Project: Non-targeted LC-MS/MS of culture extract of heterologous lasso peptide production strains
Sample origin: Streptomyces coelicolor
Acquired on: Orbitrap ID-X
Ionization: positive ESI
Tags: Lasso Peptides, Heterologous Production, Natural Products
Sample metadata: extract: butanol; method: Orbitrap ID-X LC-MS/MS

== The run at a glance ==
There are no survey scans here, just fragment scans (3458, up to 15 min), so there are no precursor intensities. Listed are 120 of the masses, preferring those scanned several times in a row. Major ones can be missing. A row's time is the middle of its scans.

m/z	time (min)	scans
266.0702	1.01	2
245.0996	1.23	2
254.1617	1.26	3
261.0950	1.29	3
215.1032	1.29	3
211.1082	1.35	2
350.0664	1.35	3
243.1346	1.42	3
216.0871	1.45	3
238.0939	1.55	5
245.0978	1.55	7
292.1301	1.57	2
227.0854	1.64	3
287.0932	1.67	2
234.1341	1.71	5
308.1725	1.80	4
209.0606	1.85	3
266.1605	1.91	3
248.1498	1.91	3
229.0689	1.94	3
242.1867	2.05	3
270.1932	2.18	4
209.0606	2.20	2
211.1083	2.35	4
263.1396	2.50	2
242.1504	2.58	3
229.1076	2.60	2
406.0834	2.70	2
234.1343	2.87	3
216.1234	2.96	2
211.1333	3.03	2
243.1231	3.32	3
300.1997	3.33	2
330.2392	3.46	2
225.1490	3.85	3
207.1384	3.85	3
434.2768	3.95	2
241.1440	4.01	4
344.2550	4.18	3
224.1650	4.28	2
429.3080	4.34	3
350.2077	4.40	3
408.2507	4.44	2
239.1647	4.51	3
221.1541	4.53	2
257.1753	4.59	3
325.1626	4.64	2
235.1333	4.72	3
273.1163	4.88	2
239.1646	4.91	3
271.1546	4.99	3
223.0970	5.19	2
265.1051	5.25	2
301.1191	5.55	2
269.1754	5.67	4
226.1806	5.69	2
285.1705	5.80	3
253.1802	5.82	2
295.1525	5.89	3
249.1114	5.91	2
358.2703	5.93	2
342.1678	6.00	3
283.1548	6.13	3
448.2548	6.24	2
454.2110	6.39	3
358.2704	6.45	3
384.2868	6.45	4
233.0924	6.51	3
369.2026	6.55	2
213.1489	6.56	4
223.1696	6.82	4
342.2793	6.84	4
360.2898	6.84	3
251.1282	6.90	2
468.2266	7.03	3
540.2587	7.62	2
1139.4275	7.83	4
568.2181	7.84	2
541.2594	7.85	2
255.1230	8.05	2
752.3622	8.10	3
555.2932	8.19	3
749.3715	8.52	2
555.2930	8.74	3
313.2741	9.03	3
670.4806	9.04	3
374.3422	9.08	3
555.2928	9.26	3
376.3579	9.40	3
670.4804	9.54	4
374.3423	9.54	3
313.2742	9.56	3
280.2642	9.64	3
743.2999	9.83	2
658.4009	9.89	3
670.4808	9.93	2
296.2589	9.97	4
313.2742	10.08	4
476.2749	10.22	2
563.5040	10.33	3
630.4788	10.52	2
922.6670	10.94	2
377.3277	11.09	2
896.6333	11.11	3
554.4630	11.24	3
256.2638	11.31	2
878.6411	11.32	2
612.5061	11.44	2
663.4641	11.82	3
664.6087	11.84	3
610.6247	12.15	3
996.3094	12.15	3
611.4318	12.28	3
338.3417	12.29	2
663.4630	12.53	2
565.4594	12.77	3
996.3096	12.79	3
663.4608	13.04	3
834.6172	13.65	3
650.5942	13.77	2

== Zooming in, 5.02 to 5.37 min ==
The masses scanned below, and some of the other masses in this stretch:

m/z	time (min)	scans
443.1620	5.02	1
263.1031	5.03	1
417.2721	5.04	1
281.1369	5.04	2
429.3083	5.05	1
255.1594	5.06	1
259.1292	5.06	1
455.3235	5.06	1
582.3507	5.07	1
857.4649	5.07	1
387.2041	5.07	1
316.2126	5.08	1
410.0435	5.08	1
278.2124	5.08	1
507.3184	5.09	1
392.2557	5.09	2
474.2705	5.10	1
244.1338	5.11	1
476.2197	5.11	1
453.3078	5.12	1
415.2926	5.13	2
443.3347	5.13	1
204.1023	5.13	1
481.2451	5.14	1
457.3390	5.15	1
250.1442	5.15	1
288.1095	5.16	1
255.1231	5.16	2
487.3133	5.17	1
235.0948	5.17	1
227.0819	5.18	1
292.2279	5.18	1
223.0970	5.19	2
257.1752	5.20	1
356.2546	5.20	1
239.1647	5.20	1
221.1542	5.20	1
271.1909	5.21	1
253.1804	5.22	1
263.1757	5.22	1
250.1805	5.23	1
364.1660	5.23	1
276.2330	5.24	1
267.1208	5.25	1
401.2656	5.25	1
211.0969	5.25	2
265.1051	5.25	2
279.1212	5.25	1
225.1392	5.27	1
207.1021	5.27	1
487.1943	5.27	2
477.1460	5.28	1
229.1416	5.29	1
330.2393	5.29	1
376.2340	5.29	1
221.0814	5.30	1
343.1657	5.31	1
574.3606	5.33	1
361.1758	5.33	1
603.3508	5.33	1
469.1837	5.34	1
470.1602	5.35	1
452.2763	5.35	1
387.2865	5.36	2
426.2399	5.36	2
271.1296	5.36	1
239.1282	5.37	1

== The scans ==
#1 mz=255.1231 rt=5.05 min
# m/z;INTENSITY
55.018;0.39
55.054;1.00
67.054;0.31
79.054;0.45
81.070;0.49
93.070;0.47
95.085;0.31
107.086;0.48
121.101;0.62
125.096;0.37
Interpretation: Composition C13H19O5+; not identified further. Confidence 0.99.
Fragment ions: m/z 55.018 C3H3O+ | m/z 55.054 C4H7+ | m/z 67.054 C5H7+ | m/z 79.054 C6H7+ | m/z 81.070 C6H9+ | m/z 93.070 C7H9+ | m/z 95.085 C7H11+ | m/z 107.086 C8H11+ | m/z 121.101 C9H13+ | m/z 125.096 C8H13O+

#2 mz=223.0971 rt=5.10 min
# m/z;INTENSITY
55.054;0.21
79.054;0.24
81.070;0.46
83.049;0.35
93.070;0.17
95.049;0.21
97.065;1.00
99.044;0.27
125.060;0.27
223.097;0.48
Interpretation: Composition C12H15O4+; not identified further. Confidence 1.00.
Fragment ions: m/z 55.054 C4H7+ | m/z 79.054 C6H7+ | m/z 81.070 C6H9+ | m/z 83.049 C5H7O+ | m/z 93.070 C7H9+ | m/z 95.049 C6H7O+ | m/z 97.065 C6H9O+ | m/z 99.044 C5H7O2+ | m/z 125.060 C7H9O2+ loss of C5H6O2 | m/z 223.097 precursor

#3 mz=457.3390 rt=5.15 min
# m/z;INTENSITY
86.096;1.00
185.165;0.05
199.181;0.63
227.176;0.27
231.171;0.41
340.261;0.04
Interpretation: Likely formula C23H44N4O5 ([M+H]+, ion C23H45N4O5+). Confidence 0.99.
Fragment ions: m/z 86.096 C5H12N+ | m/z 185.165 C10H21N2O+ | m/z 199.181 C11H23N2O+ | m/z 227.176 C12H23N2O2+ | m/z 231.171 C11H23N2O3+

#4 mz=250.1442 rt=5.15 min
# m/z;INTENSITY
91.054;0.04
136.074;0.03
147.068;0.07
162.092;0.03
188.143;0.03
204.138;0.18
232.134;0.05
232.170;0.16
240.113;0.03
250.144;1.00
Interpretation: Composition C14H20NO3+; not identified further. Confidence 0.97.
Fragment ions: m/z 91.054 C7H7+ | m/z 147.068 C9H9NO+• | m/z 162.092 C10H12NO+ loss of C4H8O2 | m/z 188.143 C13H18N+ loss of CH2O3 | m/z 204.138 C13H18NO+ loss of CH2O2 | m/z 232.134 C14H18NO2+ loss of H2O | m/z 250.144 precursor

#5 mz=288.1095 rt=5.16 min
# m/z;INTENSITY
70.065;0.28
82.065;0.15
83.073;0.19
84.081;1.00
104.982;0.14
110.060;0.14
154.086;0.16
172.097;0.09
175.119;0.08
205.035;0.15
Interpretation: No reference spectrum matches. Candidate ion formulas, none certain: C13H22NO2S2+ 0.12. Low-mass fragments fit 172.097 C8H14NO3+, 154.086 C8H12NO2+, 110.060 C6H8NO+, 84.081 C5H10N+, 82.065 C5H8N+, 70.065 C4H8N+. Commonly read as 84.081 (lysine or pipecolate immonium), 70.065 (proline immonium), though other structures fit.

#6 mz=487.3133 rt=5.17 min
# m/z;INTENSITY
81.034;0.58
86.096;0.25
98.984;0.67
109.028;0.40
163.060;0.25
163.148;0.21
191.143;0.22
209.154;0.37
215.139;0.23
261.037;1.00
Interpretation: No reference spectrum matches. No formula scored well. Low-mass fragments fit 163.148 C12H19+, 163.060 C6H11O5+, 109.028 C6H5O2+, 86.096 C5H12N+, 81.034 C5H5O+. Commonly read as 163.060 (hexose oxonium), 86.096 (leucine or isoleucine immonium), though other structures fit.

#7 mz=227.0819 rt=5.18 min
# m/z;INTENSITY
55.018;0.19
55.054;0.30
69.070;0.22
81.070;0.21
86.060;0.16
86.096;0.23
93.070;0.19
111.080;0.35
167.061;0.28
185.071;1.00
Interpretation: Likely formula C13H10N2O2 ([M+H]+, ion C13H11N2O2+).

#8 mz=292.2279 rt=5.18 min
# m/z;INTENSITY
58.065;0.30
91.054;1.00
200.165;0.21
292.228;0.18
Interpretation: Likely formula C18H30NO2 ([M]+, ion C18H30NO2+). Confidence 0.92.
Fragment ions: m/z 58.065 C3H8N+ | m/z 91.054 C7H7+ | m/z 200.165 C11H22NO2+ loss of C7H8 | m/z 292.228 precursor
Candidates for C18H30NO2 [M]+, with the chance of each: C[N+](C)(CCCCCCCCC(=O)O)Cc1ccccc1 (in silico) 0.13 | not listed 0.87

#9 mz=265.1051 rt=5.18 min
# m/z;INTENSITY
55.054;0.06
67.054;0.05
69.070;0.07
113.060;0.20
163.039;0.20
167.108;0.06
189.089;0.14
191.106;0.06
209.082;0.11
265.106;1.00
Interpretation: Tentative composition C12H18NaO5+. Confidence 0.64.
Fragment ions: m/z 55.054 C4H7+ | m/z 67.054 C5H7+ | m/z 69.070 C5H9+ | m/z 113.060 C6H9O2+ | m/z 163.039 C9H7O3+ | m/z 189.089 C10H14NaO2+ loss of C2H4O3 | m/z 191.106 C12H15O2+ | m/z 209.082 C11H13O4+ | m/z 265.106 precursor

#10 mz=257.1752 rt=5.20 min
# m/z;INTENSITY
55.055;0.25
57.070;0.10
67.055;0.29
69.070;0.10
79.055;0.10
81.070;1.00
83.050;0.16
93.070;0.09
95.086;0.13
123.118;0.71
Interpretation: Likely formula C14H24O4 ([M+H]+, ion C14H25O4+). Confidence 0.93.
Fragment ions: m/z 55.055 C4H7+ | m/z 57.070 C4H9+ | m/z 67.055 C5H7+ | m/z 69.070 C5H9+ | m/z 79.055 C6H7+ | m/z 81.070 C6H9+ | m/z 83.050 C5H7O+ | m/z 93.070 C7H9+ | m/z 95.086 C7H11+ | m/z 123.118 C9H15+

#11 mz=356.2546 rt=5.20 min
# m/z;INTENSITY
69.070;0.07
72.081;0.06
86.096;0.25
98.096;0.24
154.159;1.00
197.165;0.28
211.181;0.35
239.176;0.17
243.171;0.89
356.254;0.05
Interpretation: Likely formula C18H33N3O4 ([M+H]+, ion C18H34N3O4+). Confidence 0.80.
Fragment ions: m/z 69.070 C5H9+ | m/z 72.081 C4H10N+ | m/z 86.096 C5H12N+ | m/z 98.096 C6H12N+ | m/z 154.159 C10H20N+ | m/z 197.165 C11H21N2O+ | m/z 211.181 C12H23N2O+ | m/z 239.176 C13H23N2O2+ | m/z 243.171 C12H23N2O3+ | m/z 356.254 precursor

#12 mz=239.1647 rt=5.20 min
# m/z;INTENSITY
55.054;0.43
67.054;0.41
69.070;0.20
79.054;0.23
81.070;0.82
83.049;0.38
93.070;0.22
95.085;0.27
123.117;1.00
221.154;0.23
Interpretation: Appears at about the same time as scan 10, and the two masses fit one molecule, C14H24O4, as [M+H]+ there and [M+H-H2O]+ here. The ion is then C14H23O3+.
Fragment ions: m/z 55.054 C4H7+ | m/z 67.054 C5H7+ | m/z 69.070 C5H9+ | m/z 79.054 C6H7+ | m/z 81.070 C6H9+ | m/z 83.049 C5H7O+ | m/z 93.070 C7H9+ | m/z 95.085 C7H11+ | m/z 123.117 C9H15+ | m/z 221.154 C14H21O2+ loss of H2O

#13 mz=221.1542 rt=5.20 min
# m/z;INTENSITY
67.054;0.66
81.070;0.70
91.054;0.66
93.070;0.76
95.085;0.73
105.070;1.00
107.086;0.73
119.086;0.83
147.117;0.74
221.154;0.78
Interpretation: Elutes with scan 10, and the two masses fit one molecule, C14H24O4, as [M+H]+ there and [M+H-2H2O]+ here. That would make the ion C14H21O2+.
Fragment ions: m/z 67.054 C5H7+ | m/z 81.070 C6H9+ | m/z 91.054 C7H7+ | m/z 93.070 C7H9+ | m/z 95.085 C7H11+ | m/z 105.070 C8H9+ | m/z 107.086 C8H11+ | m/z 119.086 C9H11+ | m/z 147.117 C11H15+ loss of C3H6O2 | m/z 221.154 precursor

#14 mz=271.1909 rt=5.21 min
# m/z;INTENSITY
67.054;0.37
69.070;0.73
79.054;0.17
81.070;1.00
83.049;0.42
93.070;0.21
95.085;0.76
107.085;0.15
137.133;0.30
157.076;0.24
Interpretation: Likely formula C15H26O4 ([M+H]+, ion C15H27O4+). Confidence 0.96.
Fragment ions: m/z 67.054 C5H7+ | m/z 69.070 C5H9+ | m/z 79.054 C6H7+ | m/z 81.070 C6H9+ | m/z 83.049 C5H7O+ | m/z 93.070 C7H9+ | m/z 95.085 C7H11+ | m/z 107.085 C8H11+ | m/z 137.133 C10H17+

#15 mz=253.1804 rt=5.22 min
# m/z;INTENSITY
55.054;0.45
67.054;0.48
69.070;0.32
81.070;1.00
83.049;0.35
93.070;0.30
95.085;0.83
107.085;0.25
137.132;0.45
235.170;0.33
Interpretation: Appears at about the same time as scan 14, and the two masses fit one molecule, C15H26O4, as [M+H]+ there and [M+H-H2O]+ here. That would make the ion C15H25O3+.
Fragment ions: m/z 55.054 C4H7+ | m/z 67.054 C5H7+ | m/z 69.070 C5H9+ | m/z 81.070 C6H9+ | m/z 83.049 C5H7O+ | m/z 93.070 C7H9+ | m/z 95.085 C7H11+ | m/z 107.085 C8H11+ | m/z 137.132 C10H17+ | m/z 235.170 C15H23O2+ loss of H2O

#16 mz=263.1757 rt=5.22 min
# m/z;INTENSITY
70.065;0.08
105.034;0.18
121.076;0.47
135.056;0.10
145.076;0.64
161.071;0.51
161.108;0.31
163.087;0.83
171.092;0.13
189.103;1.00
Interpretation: Tentative composition C15H23N2O2+. Confidence 0.88.
Fragment ions: m/z 70.065 C4H8N+ | m/z 105.034 C7H5O+ | m/z 121.076 C7H9N2+ | m/z 135.056 C7H7N2O+ | m/z 145.076 C9H9N2+ | m/z 161.071 C9H9N2O+ | m/z 161.108 C10H13N2+ | m/z 163.087 C9H11N2O+ | m/z 189.103 C11H13N2O+ loss of C4H10O

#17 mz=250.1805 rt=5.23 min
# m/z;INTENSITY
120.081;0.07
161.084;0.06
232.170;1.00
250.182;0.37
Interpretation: Likely formula C15H23NO2 ([M+H]+, ion C15H24NO2+). Confidence 0.90.
Fragment ions: m/z 120.081 C8H10N+ | m/z 232.170 C15H22NO+ loss of H2O | m/z 250.182 precursor
Candidates for C15H23NO2 [M+H]+, with the chance of each: CC1OCCC1n1ccc2c1CC(C)(C)CC2O 0.10 | Nupharolutine, CC1CCC(c2ccoc2)N2CC(C)(O)CCC12 0.04 | not listed 0.86

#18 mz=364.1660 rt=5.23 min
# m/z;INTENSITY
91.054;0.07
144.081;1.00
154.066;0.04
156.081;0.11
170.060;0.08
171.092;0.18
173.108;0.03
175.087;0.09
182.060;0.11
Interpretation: Likely formula C21H21N3O3 ([M+H]+, ion C21H22N3O3+). Confidence 1.00. Likely class: Carboxylic acids and derivatives.
Fragment ions: m/z 91.054 C7H7+ | m/z 144.081 C10H10N+ | m/z 154.066 C11H8N+ | m/z 156.081 C11H10N+ | m/z 170.060 C11H8NO+ | m/z 171.092 C11H11N2+ | m/z 175.087 C10H11N2O+ | m/z 182.060 C12H8NO+
Candidates for C21H21N3O3 [M+H]+, with the chance of each: O=C(O)C(Cc1ccccc1)NC(=O)C1Cc2c([nH]c3ccccc23)CN1 (in silico) 0.15 | O=C(O)C(Cc1ccccc1)NC(=O)N1CCc2c([nH]c3ccccc23)C1 0.04 | not listed 0.81

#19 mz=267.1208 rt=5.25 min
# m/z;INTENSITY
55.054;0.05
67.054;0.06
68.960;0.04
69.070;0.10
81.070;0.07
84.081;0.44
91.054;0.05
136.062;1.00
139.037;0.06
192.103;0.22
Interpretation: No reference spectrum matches. No formula scored well. Low-mass fragments fit 91.054 C7H7+, 84.081 C5H10N+, 81.070 C6H9+, 69.070 C5H9+, 67.054 C5H7+, 55.054 C4H7+. Commonly read as 84.081 (lysine or pipecolate immonium), though other structures fit.

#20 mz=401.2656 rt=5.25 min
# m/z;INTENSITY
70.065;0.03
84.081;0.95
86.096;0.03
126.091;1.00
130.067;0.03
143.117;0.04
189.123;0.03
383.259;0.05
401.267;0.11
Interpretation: Likely formula C20H36N2O6 ([M+H]+, ion C20H37N2O6+). Confidence 0.73.
Fragment ions: m/z 84.081 C5H10N+ | m/z 126.091 C7H12NO+ | m/z 401.267 precursor
Candidates for C20H36N2O6 [M+H]+, with the chance of each: CC(=O)NCCCCC(NC(=O)CCCCCCCCCCC(=O)O)C(=O)O (in silico) 0.06 | CC(=O)NC(CCCCNC(=O)CCCCCCCCCCC(=O)O)C(=O)O (in silico) 0.05 | not listed 0.89

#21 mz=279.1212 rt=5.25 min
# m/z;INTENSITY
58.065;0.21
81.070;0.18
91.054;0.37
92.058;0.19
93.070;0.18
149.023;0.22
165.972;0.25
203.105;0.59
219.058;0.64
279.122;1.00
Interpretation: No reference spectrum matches. No formula scored well. Low-mass fragments fit 93.070 C7H9+, 91.054 C7H7+, 81.070 C6H9+, 58.065 C3H8N+. Commonly read as 91.054 (benzyl or tropylium), though other structures fit.

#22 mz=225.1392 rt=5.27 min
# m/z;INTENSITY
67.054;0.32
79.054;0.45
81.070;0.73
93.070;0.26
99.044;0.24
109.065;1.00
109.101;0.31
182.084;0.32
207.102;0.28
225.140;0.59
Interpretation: Likely formula C15H16N2 ([M+H]+, ion C15H17N2+). Confidence 0.88.
Fragment ions: m/z 67.054 C5H7+ | m/z 79.054 C6H7+ | m/z 81.070 C6H9+ | m/z 93.070 C7H9+ | m/z 109.101 C8H13+ | m/z 182.084 C12H10N2+• | m/z 225.140 precursor

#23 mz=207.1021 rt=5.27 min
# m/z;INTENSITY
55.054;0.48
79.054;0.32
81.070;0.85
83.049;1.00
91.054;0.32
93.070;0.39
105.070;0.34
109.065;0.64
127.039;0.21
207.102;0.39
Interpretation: Composition C12H15O3+; not identified further. Confidence 1.00.
Fragment ions: m/z 55.054 C4H7+ | m/z 79.054 C6H7+ | m/z 81.070 C6H9+ | m/z 83.049 C5H7O+ | m/z 91.054 C7H7+ | m/z 93.070 C7H9+ | m/z 105.070 C8H9+ | m/z 109.065 C7H9O+ loss of C5H6O2 | m/z 127.039 C6H7O3+ loss of C6H8 | m/z 207.102 precursor

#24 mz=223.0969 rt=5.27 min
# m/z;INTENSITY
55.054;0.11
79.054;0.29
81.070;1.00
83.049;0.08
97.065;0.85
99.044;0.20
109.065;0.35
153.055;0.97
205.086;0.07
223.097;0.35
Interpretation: Composition C12H15O4+; not identified further. Confidence 1.00.
Fragment ions: m/z 55.054 C4H7+ | m/z 79.054 C6H7+ | m/z 81.070 C6H9+ | m/z 83.049 C5H7O+ | m/z 97.065 C6H9O+ | m/z 99.044 C5H7O2+ | m/z 109.065 C7H9O+ | m/z 153.055 C8H9O3+ loss of C4H6O | m/z 205.086 C12H13O3+ loss of H2O | m/z 223.097 precursor

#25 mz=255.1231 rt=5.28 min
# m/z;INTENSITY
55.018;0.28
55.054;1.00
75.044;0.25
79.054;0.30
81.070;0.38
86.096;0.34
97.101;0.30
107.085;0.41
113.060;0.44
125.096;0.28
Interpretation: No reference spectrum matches. No formula scored well. Low-mass fragments fit 125.096 C8H13O+, 113.060 C6H9O2+, 107.085 C8H11+, 97.101 C7H13+, 86.096 C5H12N+, 81.070 C6H9+, 79.054 C6H7+, 75.044 C3H7O2+, 55.054 C4H7+, 55.018 C3H3O+. Commonly read as 86.096 (leucine or isoleucine immonium), though other structures fit.

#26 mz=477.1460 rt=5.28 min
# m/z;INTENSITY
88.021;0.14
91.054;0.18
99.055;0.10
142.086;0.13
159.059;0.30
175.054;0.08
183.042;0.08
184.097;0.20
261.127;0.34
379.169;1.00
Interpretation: Likely formula C19H29N2O8PS ([M+H]+, ion C19H30N2O8PS+). Confidence 0.94. Likely class: Carboxylic acids and derivatives.
Fragment ions: m/z 88.021 C3H6NS+ | m/z 91.054 C7H7+ | m/z 99.055 C4H7N2O+ | m/z 142.086 C7H12NO2+ | m/z 159.059 C6H11N2OS+ | m/z 183.042 C5H12O5P+ | m/z 184.097 C9H14NO3+ | m/z 379.169 C19H27N2O4S+ loss of H3PO4
Candidates for C19H29N2O8PS [M+H]+, with the chance of each: CC(C)(COP(=O)(O)O)C(O)C(=O)NCCC(=O)NCCSC(=O)Cc1ccccc1 (in silico) 0.22 | not listed 0.78

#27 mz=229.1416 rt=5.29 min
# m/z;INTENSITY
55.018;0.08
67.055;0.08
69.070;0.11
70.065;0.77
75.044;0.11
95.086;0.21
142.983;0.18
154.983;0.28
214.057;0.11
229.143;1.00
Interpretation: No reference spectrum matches. No formula scored well. Low-mass fragments fit 75.044 C3H7O2+, 70.065 C4H8N+, 69.070 C5H9+. Commonly read as 70.065 (proline immonium), though other structures fit.

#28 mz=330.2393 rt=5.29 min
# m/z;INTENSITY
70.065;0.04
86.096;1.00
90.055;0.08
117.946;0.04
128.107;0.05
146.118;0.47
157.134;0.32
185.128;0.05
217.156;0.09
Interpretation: Likely formula C16H31N3O4 ([M+H]+, ion C16H32N3O4+). Confidence 0.98.
Fragment ions: m/z 70.065 C4H8N+ | m/z 86.096 C5H12N+ | m/z 90.055 C3H8NO2+ | m/z 128.107 C7H14NO+ | m/z 146.118 C7H16NO2+ | m/z 157.134 C8H17N2O+ | m/z 185.128 C9H17N2O2+

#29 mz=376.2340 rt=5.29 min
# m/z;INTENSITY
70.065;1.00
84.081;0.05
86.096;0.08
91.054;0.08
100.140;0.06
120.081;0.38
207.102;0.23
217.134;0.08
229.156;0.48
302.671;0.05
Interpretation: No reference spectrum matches. No formula scored well. Low-mass fragments fit 120.081 C8H10N+, 91.054 C7H7+, 86.096 C5H12N+, 70.065 C4H8N+. Commonly read as 120.081 (phenylalanine immonium), 70.065 (proline immonium), though other structures fit.

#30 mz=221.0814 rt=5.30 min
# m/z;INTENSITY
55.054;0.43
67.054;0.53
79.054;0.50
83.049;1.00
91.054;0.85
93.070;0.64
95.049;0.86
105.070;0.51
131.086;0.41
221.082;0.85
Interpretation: Composition C12H13O4+; not identified further. Confidence 0.96.
Fragment ions: m/z 55.054 C4H7+ | m/z 67.054 C5H7+ | m/z 79.054 C6H7+ | m/z 83.049 C5H7O+ | m/z 91.054 C7H7+ | m/z 93.070 C7H9+ | m/z 95.049 C6H7O+ | m/z 105.070 C8H9+ | m/z 131.086 C10H11+ loss of C2H2O4 | m/z 221.082 precursor

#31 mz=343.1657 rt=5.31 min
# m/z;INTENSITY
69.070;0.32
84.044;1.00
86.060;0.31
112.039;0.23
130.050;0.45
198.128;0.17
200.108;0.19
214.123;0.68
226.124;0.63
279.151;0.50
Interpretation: Composition C19H23N2O4+; not identified further. Confidence 0.99.
Fragment ions: m/z 69.070 C5H9+ | m/z 84.044 C4H6NO+ | m/z 86.060 C4H8NO+ | m/z 112.039 C5H6NO2+ | m/z 130.050 C5H8NO3+ | m/z 198.128 C14H16N+ | m/z 214.123 C14H16NO+ | m/z 226.124 C15H16NO+

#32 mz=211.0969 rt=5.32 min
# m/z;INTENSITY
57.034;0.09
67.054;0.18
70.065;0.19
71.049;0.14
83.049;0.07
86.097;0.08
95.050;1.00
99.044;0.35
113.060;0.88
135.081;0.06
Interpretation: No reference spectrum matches. No formula scored well. Low-mass fragments fit 113.060 C6H9O2+, 99.044 C5H7O2+, 95.050 C6H7O+, 83.049 C5H7O+, 71.049 C4H7O+, 70.065 C4H8N+, 67.054 C5H7+, 57.034 C3H5O+. Commonly read as 70.065 (proline immonium), though other structures fit.

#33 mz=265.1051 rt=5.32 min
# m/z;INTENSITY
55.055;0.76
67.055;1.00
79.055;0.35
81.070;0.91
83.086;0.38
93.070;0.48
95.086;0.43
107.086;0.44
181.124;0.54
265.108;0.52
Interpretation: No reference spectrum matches. No formula scored well. Low-mass fragments fit 95.086 C7H11+, 93.070 C7H9+, 83.086 C6H11+, 81.070 C6H9+, 79.055 C6H7+, 67.055 C5H7+, 55.055 C4H7+.

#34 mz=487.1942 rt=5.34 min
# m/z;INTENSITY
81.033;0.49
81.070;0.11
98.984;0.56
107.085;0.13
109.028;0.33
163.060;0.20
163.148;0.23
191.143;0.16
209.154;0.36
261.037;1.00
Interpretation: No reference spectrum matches. Candidate ion formulas, none certain: C19H36O12P+ 0.79; C24H32NaO9+ 0.19. Top candidate: [M+H]+ of C19H35O12P. If C19H36O12P+: assigned ions: 261.037 C6H14O9P+, 209.154 C13H21O2+, 191.143 C13H19O+, 163.148 C12H19+, 163.060 C6H11O5+, 109.028 C6H5O2+, 107.085 C8H11+, 98.984 H4O4P+, 81.070 C6H9+, 81.033 C5H5O+.

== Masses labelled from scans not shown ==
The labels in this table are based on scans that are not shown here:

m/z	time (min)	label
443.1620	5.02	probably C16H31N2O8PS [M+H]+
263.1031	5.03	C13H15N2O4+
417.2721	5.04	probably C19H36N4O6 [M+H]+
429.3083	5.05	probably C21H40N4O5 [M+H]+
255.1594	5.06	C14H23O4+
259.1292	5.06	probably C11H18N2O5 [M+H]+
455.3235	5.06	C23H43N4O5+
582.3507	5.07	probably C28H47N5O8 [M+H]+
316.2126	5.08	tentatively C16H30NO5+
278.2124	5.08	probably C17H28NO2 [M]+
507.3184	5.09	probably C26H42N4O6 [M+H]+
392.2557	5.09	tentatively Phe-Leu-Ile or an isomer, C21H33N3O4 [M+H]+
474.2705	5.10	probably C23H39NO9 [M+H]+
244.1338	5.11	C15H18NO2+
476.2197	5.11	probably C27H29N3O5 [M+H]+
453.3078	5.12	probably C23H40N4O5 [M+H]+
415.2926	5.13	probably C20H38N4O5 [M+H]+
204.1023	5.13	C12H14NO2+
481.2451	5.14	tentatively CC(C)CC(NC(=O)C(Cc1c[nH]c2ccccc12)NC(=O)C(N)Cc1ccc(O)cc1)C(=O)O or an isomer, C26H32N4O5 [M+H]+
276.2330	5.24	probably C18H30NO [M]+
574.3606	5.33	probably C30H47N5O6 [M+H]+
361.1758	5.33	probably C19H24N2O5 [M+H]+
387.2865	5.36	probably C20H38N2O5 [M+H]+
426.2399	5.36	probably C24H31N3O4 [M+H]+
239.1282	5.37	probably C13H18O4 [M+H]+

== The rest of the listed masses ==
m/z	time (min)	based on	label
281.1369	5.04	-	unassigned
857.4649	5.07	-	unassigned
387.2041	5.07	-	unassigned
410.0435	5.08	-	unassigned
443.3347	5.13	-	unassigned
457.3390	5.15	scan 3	probably C23H44N4O5 [M+H]+
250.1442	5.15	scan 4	C14H20NO3+
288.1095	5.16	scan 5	unassigned
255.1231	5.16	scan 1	C13H19O5+
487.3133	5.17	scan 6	unassigned
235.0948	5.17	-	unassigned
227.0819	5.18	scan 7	probably C13H10N2O2 [M+H]+
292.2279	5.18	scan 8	probably C18H30NO2 [M]+
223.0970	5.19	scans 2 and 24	C12H15O4+
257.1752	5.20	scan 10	probably C14H24O4 [M+H]+
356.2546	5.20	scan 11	probably C18H33N3O4 [M+H]+
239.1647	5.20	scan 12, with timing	probably [M+H-H2O]+ of the molecule that gives 257.1752 (C14H24O4)
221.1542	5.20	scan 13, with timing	probably [M+H-2H2O]+ of the molecule that gives 257.1752 (C14H24O4)
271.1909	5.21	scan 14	probably C15H26O4 [M+H]+
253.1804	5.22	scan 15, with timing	probably [M+H-H2O]+ of the molecule that gives 271.1909 (C15H26O4)
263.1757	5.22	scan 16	tentatively C15H23N2O2+
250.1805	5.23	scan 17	probably C15H23NO2 [M+H]+
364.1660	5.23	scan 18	probably C21H21N3O3 [M+H]+
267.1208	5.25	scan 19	unassigned
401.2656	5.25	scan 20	probably C20H36N2O6 [M+H]+
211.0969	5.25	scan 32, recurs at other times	unassigned (perhaps background, or a peak's tail)
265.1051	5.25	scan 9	tentatively C12H18NaO5+
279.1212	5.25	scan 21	unassigned
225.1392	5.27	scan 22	probably C15H16N2 [M+H]+
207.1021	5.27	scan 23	C12H15O3+
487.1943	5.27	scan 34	unassigned
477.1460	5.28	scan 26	probably C19H29N2O8PS [M+H]+
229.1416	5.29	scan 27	unassigned
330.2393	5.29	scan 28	probably C16H31N3O4 [M+H]+
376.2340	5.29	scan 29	unassigned
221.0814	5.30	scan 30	C12H13O4+
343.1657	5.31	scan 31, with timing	probably [M+H-H2O]+ of the molecule that gives 361.1758 (C19H24N2O5)
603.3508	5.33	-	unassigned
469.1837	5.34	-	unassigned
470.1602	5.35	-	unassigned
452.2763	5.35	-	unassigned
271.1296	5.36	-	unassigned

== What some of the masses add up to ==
- At 5.20 min, 3 masses probably come from one molecule, C14H24O4: 257.1752 [M+H]+, 239.1647 [M+H-H2O]+ and 221.1542 [M+H-2H2O]+.
- At 5.21 min, 2 masses probably come from one molecule, C15H26O4: 271.1909 [M+H]+ and 253.1804 [M+H-H2O]+.
- At 5.33 min, 2 masses probably come from one molecule, C19H24N2O5: 361.1758 [M+H]+ and 343.1657 [M+H-H2O]+.